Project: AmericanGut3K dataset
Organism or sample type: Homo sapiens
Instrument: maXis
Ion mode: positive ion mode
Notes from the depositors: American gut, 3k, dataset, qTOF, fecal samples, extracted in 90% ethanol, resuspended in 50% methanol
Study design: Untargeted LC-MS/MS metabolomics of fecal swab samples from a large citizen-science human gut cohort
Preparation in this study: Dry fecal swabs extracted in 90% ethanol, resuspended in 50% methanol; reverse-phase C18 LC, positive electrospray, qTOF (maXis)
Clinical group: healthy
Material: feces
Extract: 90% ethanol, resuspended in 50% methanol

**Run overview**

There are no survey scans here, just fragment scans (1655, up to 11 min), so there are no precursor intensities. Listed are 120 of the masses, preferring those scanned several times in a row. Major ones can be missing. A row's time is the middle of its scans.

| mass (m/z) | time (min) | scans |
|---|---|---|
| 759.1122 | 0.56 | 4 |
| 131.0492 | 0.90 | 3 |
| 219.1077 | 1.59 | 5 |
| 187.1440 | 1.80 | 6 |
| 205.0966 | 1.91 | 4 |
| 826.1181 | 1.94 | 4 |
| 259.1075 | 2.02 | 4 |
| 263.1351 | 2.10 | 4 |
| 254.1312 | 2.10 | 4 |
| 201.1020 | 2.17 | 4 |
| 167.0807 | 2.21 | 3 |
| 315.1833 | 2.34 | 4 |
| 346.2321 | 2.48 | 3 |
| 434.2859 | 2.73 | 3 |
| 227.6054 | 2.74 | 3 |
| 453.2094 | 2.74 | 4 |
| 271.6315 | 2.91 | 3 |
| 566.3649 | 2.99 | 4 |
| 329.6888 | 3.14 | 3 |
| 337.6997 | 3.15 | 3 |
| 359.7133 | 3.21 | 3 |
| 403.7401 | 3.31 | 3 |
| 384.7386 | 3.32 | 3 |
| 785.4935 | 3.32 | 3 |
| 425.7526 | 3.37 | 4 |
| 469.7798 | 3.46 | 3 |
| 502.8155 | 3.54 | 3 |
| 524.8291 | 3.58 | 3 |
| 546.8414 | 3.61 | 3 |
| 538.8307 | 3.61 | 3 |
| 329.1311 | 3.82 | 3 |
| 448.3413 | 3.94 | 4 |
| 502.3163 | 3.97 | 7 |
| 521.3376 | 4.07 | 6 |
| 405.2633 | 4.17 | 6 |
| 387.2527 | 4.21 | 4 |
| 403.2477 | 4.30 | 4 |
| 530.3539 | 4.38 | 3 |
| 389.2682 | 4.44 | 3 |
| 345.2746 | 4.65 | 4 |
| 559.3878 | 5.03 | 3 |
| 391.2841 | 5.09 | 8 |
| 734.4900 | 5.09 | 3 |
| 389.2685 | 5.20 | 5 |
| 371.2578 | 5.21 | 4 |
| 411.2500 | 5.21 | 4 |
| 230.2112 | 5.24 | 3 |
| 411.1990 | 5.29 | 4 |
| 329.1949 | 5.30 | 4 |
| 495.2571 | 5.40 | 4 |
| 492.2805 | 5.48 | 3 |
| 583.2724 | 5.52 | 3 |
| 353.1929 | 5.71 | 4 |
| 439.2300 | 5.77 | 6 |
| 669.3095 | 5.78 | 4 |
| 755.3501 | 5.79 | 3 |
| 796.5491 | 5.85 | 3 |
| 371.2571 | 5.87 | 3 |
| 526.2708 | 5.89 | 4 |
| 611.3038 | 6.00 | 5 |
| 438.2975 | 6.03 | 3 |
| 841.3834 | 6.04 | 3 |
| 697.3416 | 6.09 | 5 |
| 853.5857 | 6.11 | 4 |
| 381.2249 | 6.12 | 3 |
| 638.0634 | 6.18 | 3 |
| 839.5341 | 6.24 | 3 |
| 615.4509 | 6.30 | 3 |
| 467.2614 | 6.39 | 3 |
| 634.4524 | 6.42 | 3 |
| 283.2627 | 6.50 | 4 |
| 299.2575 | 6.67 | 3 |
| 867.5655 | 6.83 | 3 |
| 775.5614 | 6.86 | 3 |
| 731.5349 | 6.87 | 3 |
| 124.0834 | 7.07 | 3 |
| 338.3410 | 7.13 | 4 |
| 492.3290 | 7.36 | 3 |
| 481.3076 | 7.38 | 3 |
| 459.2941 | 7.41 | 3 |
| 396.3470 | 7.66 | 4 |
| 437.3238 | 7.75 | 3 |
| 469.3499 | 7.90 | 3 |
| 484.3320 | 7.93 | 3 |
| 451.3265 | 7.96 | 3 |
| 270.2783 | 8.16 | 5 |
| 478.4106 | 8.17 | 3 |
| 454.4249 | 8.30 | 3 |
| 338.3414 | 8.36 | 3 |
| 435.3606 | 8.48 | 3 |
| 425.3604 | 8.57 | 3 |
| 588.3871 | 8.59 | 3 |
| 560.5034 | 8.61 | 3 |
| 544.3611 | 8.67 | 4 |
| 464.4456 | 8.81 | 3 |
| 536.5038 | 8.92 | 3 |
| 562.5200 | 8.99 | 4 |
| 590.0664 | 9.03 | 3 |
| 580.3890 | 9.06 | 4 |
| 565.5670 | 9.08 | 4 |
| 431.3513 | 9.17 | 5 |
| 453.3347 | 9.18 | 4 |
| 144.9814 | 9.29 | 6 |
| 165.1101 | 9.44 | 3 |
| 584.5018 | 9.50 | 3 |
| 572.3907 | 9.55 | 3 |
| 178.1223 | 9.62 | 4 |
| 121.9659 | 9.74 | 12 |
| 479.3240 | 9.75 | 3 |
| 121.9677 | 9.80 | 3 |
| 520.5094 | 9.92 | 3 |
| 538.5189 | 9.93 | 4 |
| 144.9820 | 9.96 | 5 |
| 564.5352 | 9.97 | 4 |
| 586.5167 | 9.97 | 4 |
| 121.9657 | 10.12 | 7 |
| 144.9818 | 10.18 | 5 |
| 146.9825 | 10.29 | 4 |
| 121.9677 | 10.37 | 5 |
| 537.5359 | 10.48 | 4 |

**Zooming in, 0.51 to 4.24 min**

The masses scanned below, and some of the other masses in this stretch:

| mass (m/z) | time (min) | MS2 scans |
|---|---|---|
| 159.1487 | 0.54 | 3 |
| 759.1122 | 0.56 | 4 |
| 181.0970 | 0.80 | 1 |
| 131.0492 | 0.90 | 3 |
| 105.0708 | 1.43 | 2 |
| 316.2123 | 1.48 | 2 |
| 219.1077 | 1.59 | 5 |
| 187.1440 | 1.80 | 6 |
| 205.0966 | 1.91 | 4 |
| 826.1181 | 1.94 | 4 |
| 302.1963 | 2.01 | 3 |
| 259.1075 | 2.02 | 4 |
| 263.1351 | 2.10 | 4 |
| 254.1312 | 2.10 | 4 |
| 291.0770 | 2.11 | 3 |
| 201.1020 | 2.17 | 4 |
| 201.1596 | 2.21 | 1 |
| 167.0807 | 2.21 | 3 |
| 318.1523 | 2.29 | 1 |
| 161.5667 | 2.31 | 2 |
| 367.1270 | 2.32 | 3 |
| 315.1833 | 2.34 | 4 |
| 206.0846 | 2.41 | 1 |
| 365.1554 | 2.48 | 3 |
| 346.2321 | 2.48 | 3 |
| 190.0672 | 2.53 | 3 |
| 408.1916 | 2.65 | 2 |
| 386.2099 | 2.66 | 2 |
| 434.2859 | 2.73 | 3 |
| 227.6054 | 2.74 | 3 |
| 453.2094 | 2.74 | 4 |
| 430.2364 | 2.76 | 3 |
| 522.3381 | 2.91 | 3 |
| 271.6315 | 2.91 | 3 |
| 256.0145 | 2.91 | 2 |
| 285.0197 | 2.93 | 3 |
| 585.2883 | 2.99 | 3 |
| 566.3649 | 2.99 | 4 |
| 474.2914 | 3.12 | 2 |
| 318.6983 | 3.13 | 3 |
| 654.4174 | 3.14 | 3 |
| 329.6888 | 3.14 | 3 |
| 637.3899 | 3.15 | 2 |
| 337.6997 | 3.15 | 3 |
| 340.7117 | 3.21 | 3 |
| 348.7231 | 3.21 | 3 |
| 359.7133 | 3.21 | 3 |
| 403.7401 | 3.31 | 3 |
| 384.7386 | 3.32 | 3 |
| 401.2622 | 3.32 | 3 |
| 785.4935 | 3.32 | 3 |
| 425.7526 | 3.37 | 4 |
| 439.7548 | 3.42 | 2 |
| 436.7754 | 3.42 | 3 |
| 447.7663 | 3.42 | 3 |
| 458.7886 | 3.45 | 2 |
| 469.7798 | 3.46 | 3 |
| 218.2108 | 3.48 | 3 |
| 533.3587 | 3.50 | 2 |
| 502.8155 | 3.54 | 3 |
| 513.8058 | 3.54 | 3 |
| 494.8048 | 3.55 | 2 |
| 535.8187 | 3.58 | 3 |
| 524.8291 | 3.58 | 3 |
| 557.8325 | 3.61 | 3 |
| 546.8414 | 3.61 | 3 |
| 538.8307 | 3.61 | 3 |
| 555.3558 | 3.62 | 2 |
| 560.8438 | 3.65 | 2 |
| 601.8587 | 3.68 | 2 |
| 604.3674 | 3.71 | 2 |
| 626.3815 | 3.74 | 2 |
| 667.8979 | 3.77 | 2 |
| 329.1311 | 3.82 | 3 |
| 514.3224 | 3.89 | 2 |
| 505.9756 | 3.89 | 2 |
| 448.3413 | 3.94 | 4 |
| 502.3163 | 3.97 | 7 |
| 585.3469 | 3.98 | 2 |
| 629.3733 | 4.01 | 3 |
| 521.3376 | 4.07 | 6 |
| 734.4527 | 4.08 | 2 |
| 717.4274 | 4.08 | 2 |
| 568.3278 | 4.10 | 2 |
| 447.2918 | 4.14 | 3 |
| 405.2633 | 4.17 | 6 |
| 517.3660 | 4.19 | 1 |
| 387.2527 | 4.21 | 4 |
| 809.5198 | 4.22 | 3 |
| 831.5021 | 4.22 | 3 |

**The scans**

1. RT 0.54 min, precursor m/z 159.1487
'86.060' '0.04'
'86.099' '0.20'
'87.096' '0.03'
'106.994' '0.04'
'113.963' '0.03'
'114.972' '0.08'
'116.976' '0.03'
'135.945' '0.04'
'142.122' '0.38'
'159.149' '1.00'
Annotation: Ion C8H19N2O+, likely [M+H]+ of C8H18N2O; structure open. This scan alone may not settle the call.
Fragment ions:
  86.060: C4H8NO+ (loss of C4H11N)
  142.122: C8H16NO+ (loss of NH3)
  159.149: precursor
Candidates for C8H18N2O [M+H]+, with the chance of each:
  18% C3:0 Cadaverine, CCC(=O)NCCCCCN
  82% none of these

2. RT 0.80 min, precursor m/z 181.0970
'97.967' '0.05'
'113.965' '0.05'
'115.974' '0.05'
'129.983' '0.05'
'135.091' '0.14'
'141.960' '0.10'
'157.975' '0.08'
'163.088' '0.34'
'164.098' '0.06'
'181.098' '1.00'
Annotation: Ion formula C9H13N2O2+; adduct and structure open.
Fragment ions:
  135.091: C8H11N2+ (loss of CH2O2)
  163.088: C9H11N2O+ (loss of H2O)
  181.098: precursor

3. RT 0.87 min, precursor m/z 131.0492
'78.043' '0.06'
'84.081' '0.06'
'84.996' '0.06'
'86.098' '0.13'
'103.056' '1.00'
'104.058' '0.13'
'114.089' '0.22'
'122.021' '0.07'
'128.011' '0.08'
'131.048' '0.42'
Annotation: Losses from the precursor: CO to 103.056. Fragments with one fitting formula: 84.081 C5H10N+. Formula: undetermined. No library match.

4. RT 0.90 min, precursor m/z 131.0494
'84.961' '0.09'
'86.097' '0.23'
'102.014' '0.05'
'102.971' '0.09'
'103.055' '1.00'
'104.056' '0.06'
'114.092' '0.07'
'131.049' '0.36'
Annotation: Losses from the precursor: CO to 103.055. Fragments with one fitting formula: 103.055 C8H7+. Formula: undetermined. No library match.

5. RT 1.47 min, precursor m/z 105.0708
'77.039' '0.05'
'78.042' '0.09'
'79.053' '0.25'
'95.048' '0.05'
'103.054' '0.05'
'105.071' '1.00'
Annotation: Losses from the precursor: C2H4 to 77.039. Fragments with one fitting formula: 103.054 C8H7+, 77.039 C6H5+. Formula: undetermined. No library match.

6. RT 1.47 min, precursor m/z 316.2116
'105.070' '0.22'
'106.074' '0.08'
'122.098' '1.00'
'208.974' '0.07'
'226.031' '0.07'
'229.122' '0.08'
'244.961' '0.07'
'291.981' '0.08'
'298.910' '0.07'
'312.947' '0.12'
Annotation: Tentative composition C16H30NO5+.
Fragment ions:
  105.070: C8H9+
  122.098: C8H12N+

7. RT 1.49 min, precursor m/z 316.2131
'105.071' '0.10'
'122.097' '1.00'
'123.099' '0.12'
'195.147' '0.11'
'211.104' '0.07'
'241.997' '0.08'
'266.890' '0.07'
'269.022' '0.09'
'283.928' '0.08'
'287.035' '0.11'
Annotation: Tentative composition C16H30NO5+. This scan alone may not settle the call.
Fragment ions:
  105.071: C8H9+
  122.097: C8H12N+

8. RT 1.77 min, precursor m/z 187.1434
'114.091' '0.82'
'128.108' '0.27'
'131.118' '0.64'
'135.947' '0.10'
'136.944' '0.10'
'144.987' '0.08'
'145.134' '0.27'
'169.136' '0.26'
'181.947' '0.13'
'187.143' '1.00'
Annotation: Losses from the precursor: C2H2O to 145.134. Ranked ion formulas (unconfirmed): C9H19N2O2+ 0.82. Top candidate: [M+H]+ of C9H18N2O2. If C9H19N2O2+: fragment formulas: 145.134 C7H17N2O+, 131.118 C6H15N2O+, 128.108 C7H14NO+, 114.091 C6H12NO+. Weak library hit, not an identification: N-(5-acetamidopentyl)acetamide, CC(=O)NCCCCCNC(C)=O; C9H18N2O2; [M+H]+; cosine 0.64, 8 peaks.

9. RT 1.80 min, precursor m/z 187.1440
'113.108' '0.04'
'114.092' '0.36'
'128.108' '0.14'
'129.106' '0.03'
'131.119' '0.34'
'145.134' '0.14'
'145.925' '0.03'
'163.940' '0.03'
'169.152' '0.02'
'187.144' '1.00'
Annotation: Ion C9H19N2O2+, likely [M+H]+ of C9H18N2O2; structure open. Likely class: Carboxylic acids and derivatives. This scan alone may not settle the call.
Fragment ions:
  113.108: C6H13N2+ (loss of C3H6O2)
  114.092: C6H12NO+ (loss of C3H7NO)
  128.108: C7H14NO+ (loss of C2H5NO)
  131.119: C6H15N2O+ (loss of C3H4O)
  145.134: C7H17N2O+ (loss of C2H2O)
  187.144: precursor
Candidates for C9H18N2O2 [M+H]+, with the chance of each:
  12% N-(4-acetamidobutyl)propanamide, CCC(=O)NCCCCNC(C)=O (in silico)
  88% none of these

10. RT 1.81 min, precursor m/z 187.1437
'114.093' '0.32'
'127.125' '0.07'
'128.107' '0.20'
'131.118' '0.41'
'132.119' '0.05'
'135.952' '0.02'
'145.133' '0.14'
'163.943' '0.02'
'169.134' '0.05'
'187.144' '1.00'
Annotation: Ion C9H19N2O2+, likely [M+H]+ of C9H18N2O2; structure open. This scan alone may not settle the call.
Fragment ions:
  114.093: C6H12NO+ (loss of C3H7NO)
  128.107: C7H14NO+ (loss of C2H5NO)
  131.118: C6H15N2O+ (loss of C3H4O)
  169.134: C9H17N2O+ (loss of H2O)
  187.144: precursor
Candidates for C9H18N2O2 [M+H]+, with the chance of each:
  14% N-(4-acetamidobutyl)propanamide, CCC(=O)NCCCCNC(C)=O (in silico)
  86% none of these

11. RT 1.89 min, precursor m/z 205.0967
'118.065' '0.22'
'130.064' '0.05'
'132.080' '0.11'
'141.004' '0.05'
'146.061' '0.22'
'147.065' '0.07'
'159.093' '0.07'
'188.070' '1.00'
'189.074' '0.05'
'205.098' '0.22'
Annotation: Likely Tryptophan, NC(Cc1c[nH]c2ccccc12)C(=O)O (C11H12N2O2, [M+H]+). Likely class: Indoles and derivatives. This scan alone may not settle the call.
Fragment ions:
  118.065: C8H8N+ (loss of C3H5NO2)
  146.061: C9H8NO+ (loss of C2H5NO)
  159.093: C10H11N2+ tryptophan immonium
  188.070: C11H10NO2+ (loss of NH3)
  205.098: precursor
Candidates for C11H12N2O2 [M+H]+, with the chance of each:
  87% Tryptophan, NC(Cc1c[nH]c2ccccc12)C(=O)O
  13% none of these

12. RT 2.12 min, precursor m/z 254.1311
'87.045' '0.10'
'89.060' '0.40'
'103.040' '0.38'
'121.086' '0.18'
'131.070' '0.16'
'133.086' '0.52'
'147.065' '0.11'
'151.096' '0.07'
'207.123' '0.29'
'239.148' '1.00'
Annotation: Formula: undetermined. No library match.

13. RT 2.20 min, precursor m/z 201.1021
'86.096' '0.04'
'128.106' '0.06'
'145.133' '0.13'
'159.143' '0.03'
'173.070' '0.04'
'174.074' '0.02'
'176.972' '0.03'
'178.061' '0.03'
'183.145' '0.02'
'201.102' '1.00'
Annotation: Tentative composition C12H13N2O+. May be an in-source fragment.

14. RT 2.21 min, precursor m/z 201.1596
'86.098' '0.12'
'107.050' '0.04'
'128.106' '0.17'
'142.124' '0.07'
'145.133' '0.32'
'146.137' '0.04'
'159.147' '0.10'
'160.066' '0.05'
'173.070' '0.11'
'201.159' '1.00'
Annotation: Ion C10H21N2O2+, likely [M+H]+ of C10H20N2O2; structure open.

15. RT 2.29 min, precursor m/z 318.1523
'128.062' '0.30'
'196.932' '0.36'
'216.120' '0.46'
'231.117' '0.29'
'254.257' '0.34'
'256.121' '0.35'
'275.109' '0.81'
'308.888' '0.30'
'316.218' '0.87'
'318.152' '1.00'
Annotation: Tentative composition C12H25NNaO7+. Another ion of the same compound would help confirm this. Much of the strong signal is not assigned to this ion.

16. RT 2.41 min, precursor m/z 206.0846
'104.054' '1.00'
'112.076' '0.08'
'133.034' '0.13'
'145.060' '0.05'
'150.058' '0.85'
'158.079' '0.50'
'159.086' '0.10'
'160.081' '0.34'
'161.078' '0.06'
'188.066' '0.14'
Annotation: C8H15NO3S, [M+H]+, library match (level 2). SMILES CCC(=O)NC(CCSC)C(=O)O.
Fragment ions:
  104.054: C4H10NS+
  112.076: C6H10NO+ (loss of C2H6O2S)
  150.058: C5H12NO2S+ (loss of C3H4O)

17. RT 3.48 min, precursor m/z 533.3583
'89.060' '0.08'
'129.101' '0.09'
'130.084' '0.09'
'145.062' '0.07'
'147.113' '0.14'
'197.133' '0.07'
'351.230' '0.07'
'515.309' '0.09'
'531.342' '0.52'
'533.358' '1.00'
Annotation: Tentative composition C30H49N2O6+.

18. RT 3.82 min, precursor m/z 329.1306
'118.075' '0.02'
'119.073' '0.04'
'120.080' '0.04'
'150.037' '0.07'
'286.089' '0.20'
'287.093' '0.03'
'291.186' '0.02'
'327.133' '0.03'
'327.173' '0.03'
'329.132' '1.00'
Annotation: Tentative composition C18H21N2O2S+.

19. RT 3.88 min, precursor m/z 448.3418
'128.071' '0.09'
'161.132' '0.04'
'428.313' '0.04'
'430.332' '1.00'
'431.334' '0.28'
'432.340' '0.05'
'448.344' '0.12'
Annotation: Tentative composition C27H46NO4+. Likely class: Steroids and steroid derivatives. This scan alone may not settle the call.
Fragment ions:
  128.071: C6H10NO2+
  430.332: C27H44NO3+ (loss of H2O)
  448.344: precursor

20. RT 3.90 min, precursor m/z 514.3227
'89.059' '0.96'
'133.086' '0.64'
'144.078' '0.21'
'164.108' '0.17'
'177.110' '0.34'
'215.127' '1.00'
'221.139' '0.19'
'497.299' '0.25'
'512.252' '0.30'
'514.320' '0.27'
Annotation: Tentative composition C23H48NO11+. This scan alone may not settle the call.

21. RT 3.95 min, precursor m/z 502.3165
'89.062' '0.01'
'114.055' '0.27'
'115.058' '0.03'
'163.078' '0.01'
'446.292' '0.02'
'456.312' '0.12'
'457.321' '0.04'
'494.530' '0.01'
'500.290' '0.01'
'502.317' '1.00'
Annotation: Tentative composition C29H44NO6+. This scan alone may not settle the call.
Fragment ions:
  114.055: C5H8NO2+
  446.292: C26H40NO5+ (loss of C3H4O)
  456.312: C28H42NO4+ (loss of CH2O2)
  457.321: C28H43NO4+•
  502.317: precursor

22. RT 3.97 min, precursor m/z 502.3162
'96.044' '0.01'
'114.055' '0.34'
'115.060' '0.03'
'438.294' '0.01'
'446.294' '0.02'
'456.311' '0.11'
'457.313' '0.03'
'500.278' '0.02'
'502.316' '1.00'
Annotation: Tentative composition C29H44NO6+.
Fragment ions:
  114.055: C5H8NO2+
  456.311: C28H42NO4+ (loss of CH2O2)
  502.316: precursor

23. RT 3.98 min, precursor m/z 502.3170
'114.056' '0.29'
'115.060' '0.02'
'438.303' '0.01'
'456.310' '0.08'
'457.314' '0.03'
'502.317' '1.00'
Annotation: Tentative composition C29H44NO6+.
Fragment ions:
  114.056: C5H8NO2+
  456.310: C28H42NO4+ (loss of CH2O2)
  502.317: precursor

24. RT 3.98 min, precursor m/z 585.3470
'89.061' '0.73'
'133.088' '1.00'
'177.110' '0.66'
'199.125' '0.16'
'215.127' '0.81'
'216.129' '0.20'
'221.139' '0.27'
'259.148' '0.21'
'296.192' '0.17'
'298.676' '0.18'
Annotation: Tentative composition C27H53O13+. Much of the strong signal is not assigned to this ion.

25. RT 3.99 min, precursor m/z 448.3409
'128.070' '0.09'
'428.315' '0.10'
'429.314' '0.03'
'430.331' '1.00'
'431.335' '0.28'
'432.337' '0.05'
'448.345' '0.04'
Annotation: Ion formula C27H46NO4+; adduct and structure open. This scan alone may not settle the call.
Fragment ions:
  430.331: C27H44NO3+ (loss of H2O)
  448.345: precursor

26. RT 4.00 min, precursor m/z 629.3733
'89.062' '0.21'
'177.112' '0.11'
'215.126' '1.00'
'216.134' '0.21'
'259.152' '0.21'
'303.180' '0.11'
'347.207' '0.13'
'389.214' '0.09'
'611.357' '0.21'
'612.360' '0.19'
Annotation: Tentative composition C29H57O14+. This scan alone may not settle the call.

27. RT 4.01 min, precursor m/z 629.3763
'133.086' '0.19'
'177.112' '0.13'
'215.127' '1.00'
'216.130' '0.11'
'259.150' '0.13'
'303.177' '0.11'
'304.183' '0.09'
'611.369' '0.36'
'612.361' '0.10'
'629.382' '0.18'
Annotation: Tentative composition C29H57O14+. This scan alone may not settle the call.

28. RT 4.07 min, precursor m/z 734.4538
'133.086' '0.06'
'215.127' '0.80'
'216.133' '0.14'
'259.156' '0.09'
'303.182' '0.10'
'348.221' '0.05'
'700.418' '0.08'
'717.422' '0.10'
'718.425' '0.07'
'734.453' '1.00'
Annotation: Tentative composition C33H68NO16+. This scan alone may not settle the call.

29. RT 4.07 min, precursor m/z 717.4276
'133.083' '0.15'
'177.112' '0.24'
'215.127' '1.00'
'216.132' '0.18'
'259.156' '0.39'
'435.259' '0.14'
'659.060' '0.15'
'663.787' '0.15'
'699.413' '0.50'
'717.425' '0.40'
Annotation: Tentative composition C33H65O16+. This scan alone may not settle the call.

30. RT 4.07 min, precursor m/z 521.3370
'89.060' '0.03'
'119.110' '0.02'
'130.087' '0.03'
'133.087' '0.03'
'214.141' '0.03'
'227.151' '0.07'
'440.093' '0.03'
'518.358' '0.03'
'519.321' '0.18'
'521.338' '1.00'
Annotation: Fragments with one fitting formula: 133.087 C6H13O3+, 130.087 C6H12NO2+, 89.060 C4H9O2+. Formula: undetermined. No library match.

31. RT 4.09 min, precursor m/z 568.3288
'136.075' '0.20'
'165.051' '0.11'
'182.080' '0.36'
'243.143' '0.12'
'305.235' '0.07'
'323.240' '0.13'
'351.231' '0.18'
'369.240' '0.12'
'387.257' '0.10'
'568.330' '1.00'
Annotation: Ion formula C33H46NO7+; adduct and structure open. This scan alone may not settle the call.

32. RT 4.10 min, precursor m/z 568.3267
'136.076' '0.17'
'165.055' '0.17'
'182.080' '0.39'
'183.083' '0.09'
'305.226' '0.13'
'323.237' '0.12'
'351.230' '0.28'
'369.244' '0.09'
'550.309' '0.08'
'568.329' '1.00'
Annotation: Ion formula C33H46NO7+; adduct and structure open. Likely class: Steroids and steroid derivatives.
Fragment ions:
  136.076: C8H10NO+
  165.055: C9H9O3+
  305.226: C23H29+
  323.237: C23H31O+
  369.244: C24H33O3+

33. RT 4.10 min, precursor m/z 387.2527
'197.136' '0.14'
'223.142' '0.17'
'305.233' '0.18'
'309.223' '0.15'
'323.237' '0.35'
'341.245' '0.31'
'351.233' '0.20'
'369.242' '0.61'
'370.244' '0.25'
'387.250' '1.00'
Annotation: Losses from the precursor: 2 H2O to 351.233, CH2O2 + H2O to 323.237. Formula: undetermined. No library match.

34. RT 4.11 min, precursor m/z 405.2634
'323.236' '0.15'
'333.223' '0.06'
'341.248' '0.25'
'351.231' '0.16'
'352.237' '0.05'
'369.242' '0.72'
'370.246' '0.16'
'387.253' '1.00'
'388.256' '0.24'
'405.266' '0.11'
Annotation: Ion C24H37O5+, likely [M+H]+ of C24H36O5; structure open. Likely class: Steroids and steroid derivatives.
Fragment ions:
  333.223: C24H29O+
  341.248: C23H33O2+ (loss of CH2O2 + H2O)
  369.242: C24H33O3+ (loss of 2 H2O)
  387.253: C24H35O4+ (loss of H2O)
  405.266: precursor
Candidates for C24H36O5 [M+H]+, with the chance of each:
  19% 7beta-hydroxy-3,12-dioxo-5beta-cholan-24-oate, CC(CCC(=O)O)C1CCC2C3C(O)CC4CC(=O)CCC4(C)C3CC(=O)C12C
  5% 3alpha-Hydroxy-1,7-dioxo-5beta-cholan-24-oic Acid, CC(CCC(=O)O)C1CCC2C3C(=O)CC4CC(O)CC(=O)C4(C)C3CCC12C
  5% 6,7-diketolithocholic acid, CC(CCC(=O)O)C1CCC2C3C(=O)C(=O)C4CC(O)CCC4(C)C3CCC12C
  3% 2beta,3beta-Dihydroxy-6-oxo-5alpha-chol-7-en-24-oic acid, CC(CCC(=O)O)C1CCC2C3=CC(=O)C4CC(O)C(O)CC4(C)C3CCC21C
  68% none of these

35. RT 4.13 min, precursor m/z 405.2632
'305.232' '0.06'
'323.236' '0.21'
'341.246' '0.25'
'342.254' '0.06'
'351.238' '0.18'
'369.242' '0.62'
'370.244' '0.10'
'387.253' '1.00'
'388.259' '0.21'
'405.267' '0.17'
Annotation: Ion formula C24H37O5+; adduct and structure open. This scan alone may not settle the call.
Fragment ions:
  323.236: C23H31O+
  369.242: C24H33O3+ (loss of 2 H2O)
  387.253: C24H35O4+ (loss of H2O)
  405.267: precursor

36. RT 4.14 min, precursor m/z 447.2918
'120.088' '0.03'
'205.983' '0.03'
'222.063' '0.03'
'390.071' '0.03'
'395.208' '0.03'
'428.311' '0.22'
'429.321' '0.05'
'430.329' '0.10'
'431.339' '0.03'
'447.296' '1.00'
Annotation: Tentative composition C21H44NaO8+. Another ion of the same compound would help confirm this.

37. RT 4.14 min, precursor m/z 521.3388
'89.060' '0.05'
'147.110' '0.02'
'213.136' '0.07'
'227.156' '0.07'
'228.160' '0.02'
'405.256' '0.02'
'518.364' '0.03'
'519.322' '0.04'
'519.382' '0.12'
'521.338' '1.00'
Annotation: Fragments with one fitting formula: 89.060 C4H9O2+. Often a marker: 89.060 (polyethylene glycol unit); isomers are possible. Formula: undetermined. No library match.

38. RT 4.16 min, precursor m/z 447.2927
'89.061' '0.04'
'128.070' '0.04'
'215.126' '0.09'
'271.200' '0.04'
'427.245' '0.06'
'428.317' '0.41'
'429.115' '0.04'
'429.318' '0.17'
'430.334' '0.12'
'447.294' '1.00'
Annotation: Tentative composition C21H44NaO8+. Another ion of the same compound would help confirm this.

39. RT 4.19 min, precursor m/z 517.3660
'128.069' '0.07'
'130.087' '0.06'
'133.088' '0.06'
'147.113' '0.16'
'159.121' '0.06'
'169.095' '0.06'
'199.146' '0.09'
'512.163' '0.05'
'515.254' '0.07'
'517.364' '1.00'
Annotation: Fragments with one fitting formula: 147.113 C6H15N2O2+, 130.087 C6H12NO2+. Formula: undetermined. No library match.

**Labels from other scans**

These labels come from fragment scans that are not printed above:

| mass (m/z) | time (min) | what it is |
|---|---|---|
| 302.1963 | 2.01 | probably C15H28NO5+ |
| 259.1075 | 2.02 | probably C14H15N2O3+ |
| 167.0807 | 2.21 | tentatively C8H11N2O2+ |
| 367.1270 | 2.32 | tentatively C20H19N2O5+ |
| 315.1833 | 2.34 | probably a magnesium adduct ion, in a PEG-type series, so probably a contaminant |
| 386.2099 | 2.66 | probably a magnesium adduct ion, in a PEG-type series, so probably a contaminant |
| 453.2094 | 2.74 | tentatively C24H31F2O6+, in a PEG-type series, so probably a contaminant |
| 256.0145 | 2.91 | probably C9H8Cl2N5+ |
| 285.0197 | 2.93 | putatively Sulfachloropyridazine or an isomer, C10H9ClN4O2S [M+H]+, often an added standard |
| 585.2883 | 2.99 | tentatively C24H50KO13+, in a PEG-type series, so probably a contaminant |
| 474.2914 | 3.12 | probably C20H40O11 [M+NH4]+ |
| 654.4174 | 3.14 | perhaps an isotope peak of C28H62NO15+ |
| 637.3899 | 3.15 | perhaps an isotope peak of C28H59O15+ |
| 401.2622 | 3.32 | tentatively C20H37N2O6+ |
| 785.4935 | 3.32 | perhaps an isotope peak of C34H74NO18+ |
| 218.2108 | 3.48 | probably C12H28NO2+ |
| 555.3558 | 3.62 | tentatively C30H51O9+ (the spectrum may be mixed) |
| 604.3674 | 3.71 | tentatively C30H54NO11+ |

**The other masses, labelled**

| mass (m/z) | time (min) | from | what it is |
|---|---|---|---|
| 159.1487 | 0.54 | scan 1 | probably C8H18N2O [M+H]+ |
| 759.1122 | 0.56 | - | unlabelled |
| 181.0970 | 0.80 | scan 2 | C9H13N2O2+ |
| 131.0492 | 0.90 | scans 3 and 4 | unlabelled |
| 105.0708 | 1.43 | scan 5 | unlabelled |
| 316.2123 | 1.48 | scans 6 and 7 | tentatively C16H30NO5+ |
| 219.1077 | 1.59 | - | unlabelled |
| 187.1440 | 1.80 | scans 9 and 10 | probably C9H18N2O2 [M+H]+ |
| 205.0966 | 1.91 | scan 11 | likely Tryptophan, C11H12N2O2 [M+H]+ |
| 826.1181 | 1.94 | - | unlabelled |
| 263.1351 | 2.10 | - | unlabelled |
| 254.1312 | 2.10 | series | likely a PEG-type polymer or detergent, one of a series 44.026 Da apart in neutral mass |
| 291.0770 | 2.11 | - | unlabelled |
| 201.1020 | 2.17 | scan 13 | tentatively C12H13N2O+ |
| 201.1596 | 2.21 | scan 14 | probably C10H20N2O2 [M+H]+ |
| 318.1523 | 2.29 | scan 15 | tentatively C12H25NNaO7+ (the spectrum may be mixed) |
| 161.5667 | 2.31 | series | likely a PEG-type polymer or detergent, one of a series 44.026 Da apart in neutral mass |
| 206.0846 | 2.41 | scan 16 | putatively CCC(=O)NC(CCSC)C(=O)O, C8H15NO3S [M+H]+ |
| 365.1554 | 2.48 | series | likely a PEG-type polymer or detergent, one of a series 44.026 Da apart in neutral mass |
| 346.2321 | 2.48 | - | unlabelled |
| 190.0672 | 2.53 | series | likely a PEG-type polymer or detergent, one of a series 44.026 Da apart in neutral mass |
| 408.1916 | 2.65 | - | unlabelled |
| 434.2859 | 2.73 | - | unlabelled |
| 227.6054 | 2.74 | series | likely a PEG-type polymer or detergent, one of a series 44.026 Da apart in neutral mass |
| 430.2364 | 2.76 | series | likely a PEG-type polymer or detergent, one of a series 44.026 Da apart in neutral mass |
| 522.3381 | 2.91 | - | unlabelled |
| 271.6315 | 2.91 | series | likely a PEG-type polymer or detergent, one of a series 44.026 Da apart in neutral mass |
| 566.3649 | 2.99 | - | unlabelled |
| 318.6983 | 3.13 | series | likely a PEG-type polymer or detergent, one of a series 44.026 Da apart in neutral mass |
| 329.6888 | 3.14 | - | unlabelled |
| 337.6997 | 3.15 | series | likely a PEG-type polymer or detergent, one of a series 44.026 Da apart in neutral mass |
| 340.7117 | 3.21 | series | likely a PEG-type polymer or detergent, one of a series 44.026 Da apart in neutral mass |
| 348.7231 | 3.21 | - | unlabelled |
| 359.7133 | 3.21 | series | likely a PEG-type polymer or detergent, one of a series 44.026 Da apart in neutral mass |
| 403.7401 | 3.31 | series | likely a PEG-type polymer or detergent, one of a series 44.026 Da apart in neutral mass |
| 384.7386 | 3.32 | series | likely a PEG-type polymer or detergent, one of a series 44.026 Da apart in neutral mass |
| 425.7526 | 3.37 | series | likely a PEG-type polymer or detergent, one of a series 44.026 Da apart in neutral mass |
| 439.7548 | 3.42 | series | likely a PEG-type polymer or detergent, one of a series 44.026 Da apart in neutral mass |
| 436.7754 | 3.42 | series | likely a PEG-type polymer or detergent, one of a series 44.026 Da apart in neutral mass |
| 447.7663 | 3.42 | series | likely a PEG-type polymer or detergent, one of a series 44.026 Da apart in neutral mass |
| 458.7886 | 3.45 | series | likely a PEG-type polymer or detergent, one of a series 44.026 Da apart in neutral mass |
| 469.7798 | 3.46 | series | likely a PEG-type polymer or detergent, one of a series 44.026 Da apart in neutral mass |
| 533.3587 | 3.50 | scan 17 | tentatively C30H49N2O6+ |
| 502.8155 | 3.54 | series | likely a PEG-type polymer or detergent, one of a series 44.026 Da apart in neutral mass |
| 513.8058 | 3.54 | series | likely a PEG-type polymer or detergent, one of a series 44.026 Da apart in neutral mass |
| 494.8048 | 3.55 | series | likely a PEG-type polymer or detergent, one of a series 44.026 Da apart in neutral mass |
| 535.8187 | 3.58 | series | likely a PEG-type polymer or detergent, one of a series 44.026 Da apart in neutral mass |
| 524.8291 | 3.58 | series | likely a PEG-type polymer or detergent, one of a series 44.026 Da apart in neutral mass |
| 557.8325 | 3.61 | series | likely a PEG-type polymer or detergent, one of a series 44.026 Da apart in neutral mass |
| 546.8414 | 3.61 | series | likely a PEG-type polymer or detergent, one of a series 44.026 Da apart in neutral mass |
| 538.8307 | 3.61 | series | likely a PEG-type polymer or detergent, one of a series 44.026 Da apart in neutral mass |
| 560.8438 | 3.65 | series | likely a PEG-type polymer or detergent, one of a series 44.026 Da apart in neutral mass |
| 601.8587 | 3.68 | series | likely a PEG-type polymer or detergent, one of a series 44.026 Da apart in neutral mass |
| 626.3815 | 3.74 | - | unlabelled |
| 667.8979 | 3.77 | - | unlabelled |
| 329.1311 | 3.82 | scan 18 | tentatively C18H21N2O2S+ |
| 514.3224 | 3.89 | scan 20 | tentatively C23H48NO11+ |
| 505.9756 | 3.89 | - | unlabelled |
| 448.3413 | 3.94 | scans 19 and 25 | tentatively C27H46NO4+ |
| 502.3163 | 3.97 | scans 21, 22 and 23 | tentatively C29H44NO6+ |
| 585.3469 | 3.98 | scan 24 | tentatively C27H53O13+ (the spectrum may be mixed) |
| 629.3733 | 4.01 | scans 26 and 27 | tentatively C29H57O14+ |
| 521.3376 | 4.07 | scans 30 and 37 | unlabelled |
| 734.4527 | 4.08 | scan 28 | tentatively C33H68NO16+ |
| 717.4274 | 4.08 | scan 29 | tentatively C33H65O16+ |
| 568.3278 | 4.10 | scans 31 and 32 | probably C33H46NO7+ |
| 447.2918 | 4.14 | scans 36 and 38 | tentatively C21H44NaO8+ |
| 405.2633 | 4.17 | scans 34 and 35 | probably C24H36O5 [M+H]+ |
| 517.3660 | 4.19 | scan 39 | unlabelled |
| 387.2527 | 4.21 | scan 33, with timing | probably [M+H-H2O]+ of the molecule that gives 405.2633 (C24H36O5) |
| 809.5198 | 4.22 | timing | probably [2M+H]+ of the molecule that gives 405.2633 (C24H36O5) |
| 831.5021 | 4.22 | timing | probably [2M+Na]+ of the molecule that gives 405.2633 (C24H36O5) |

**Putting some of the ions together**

- At 4.17 min, 4 masses probably come from one molecule, C24H36O5: 405.2633 [M+H]+, 387.2527 [M+H-H2O]+, 809.5198 [2M+H]+ and 831.5021 [2M+Na]+.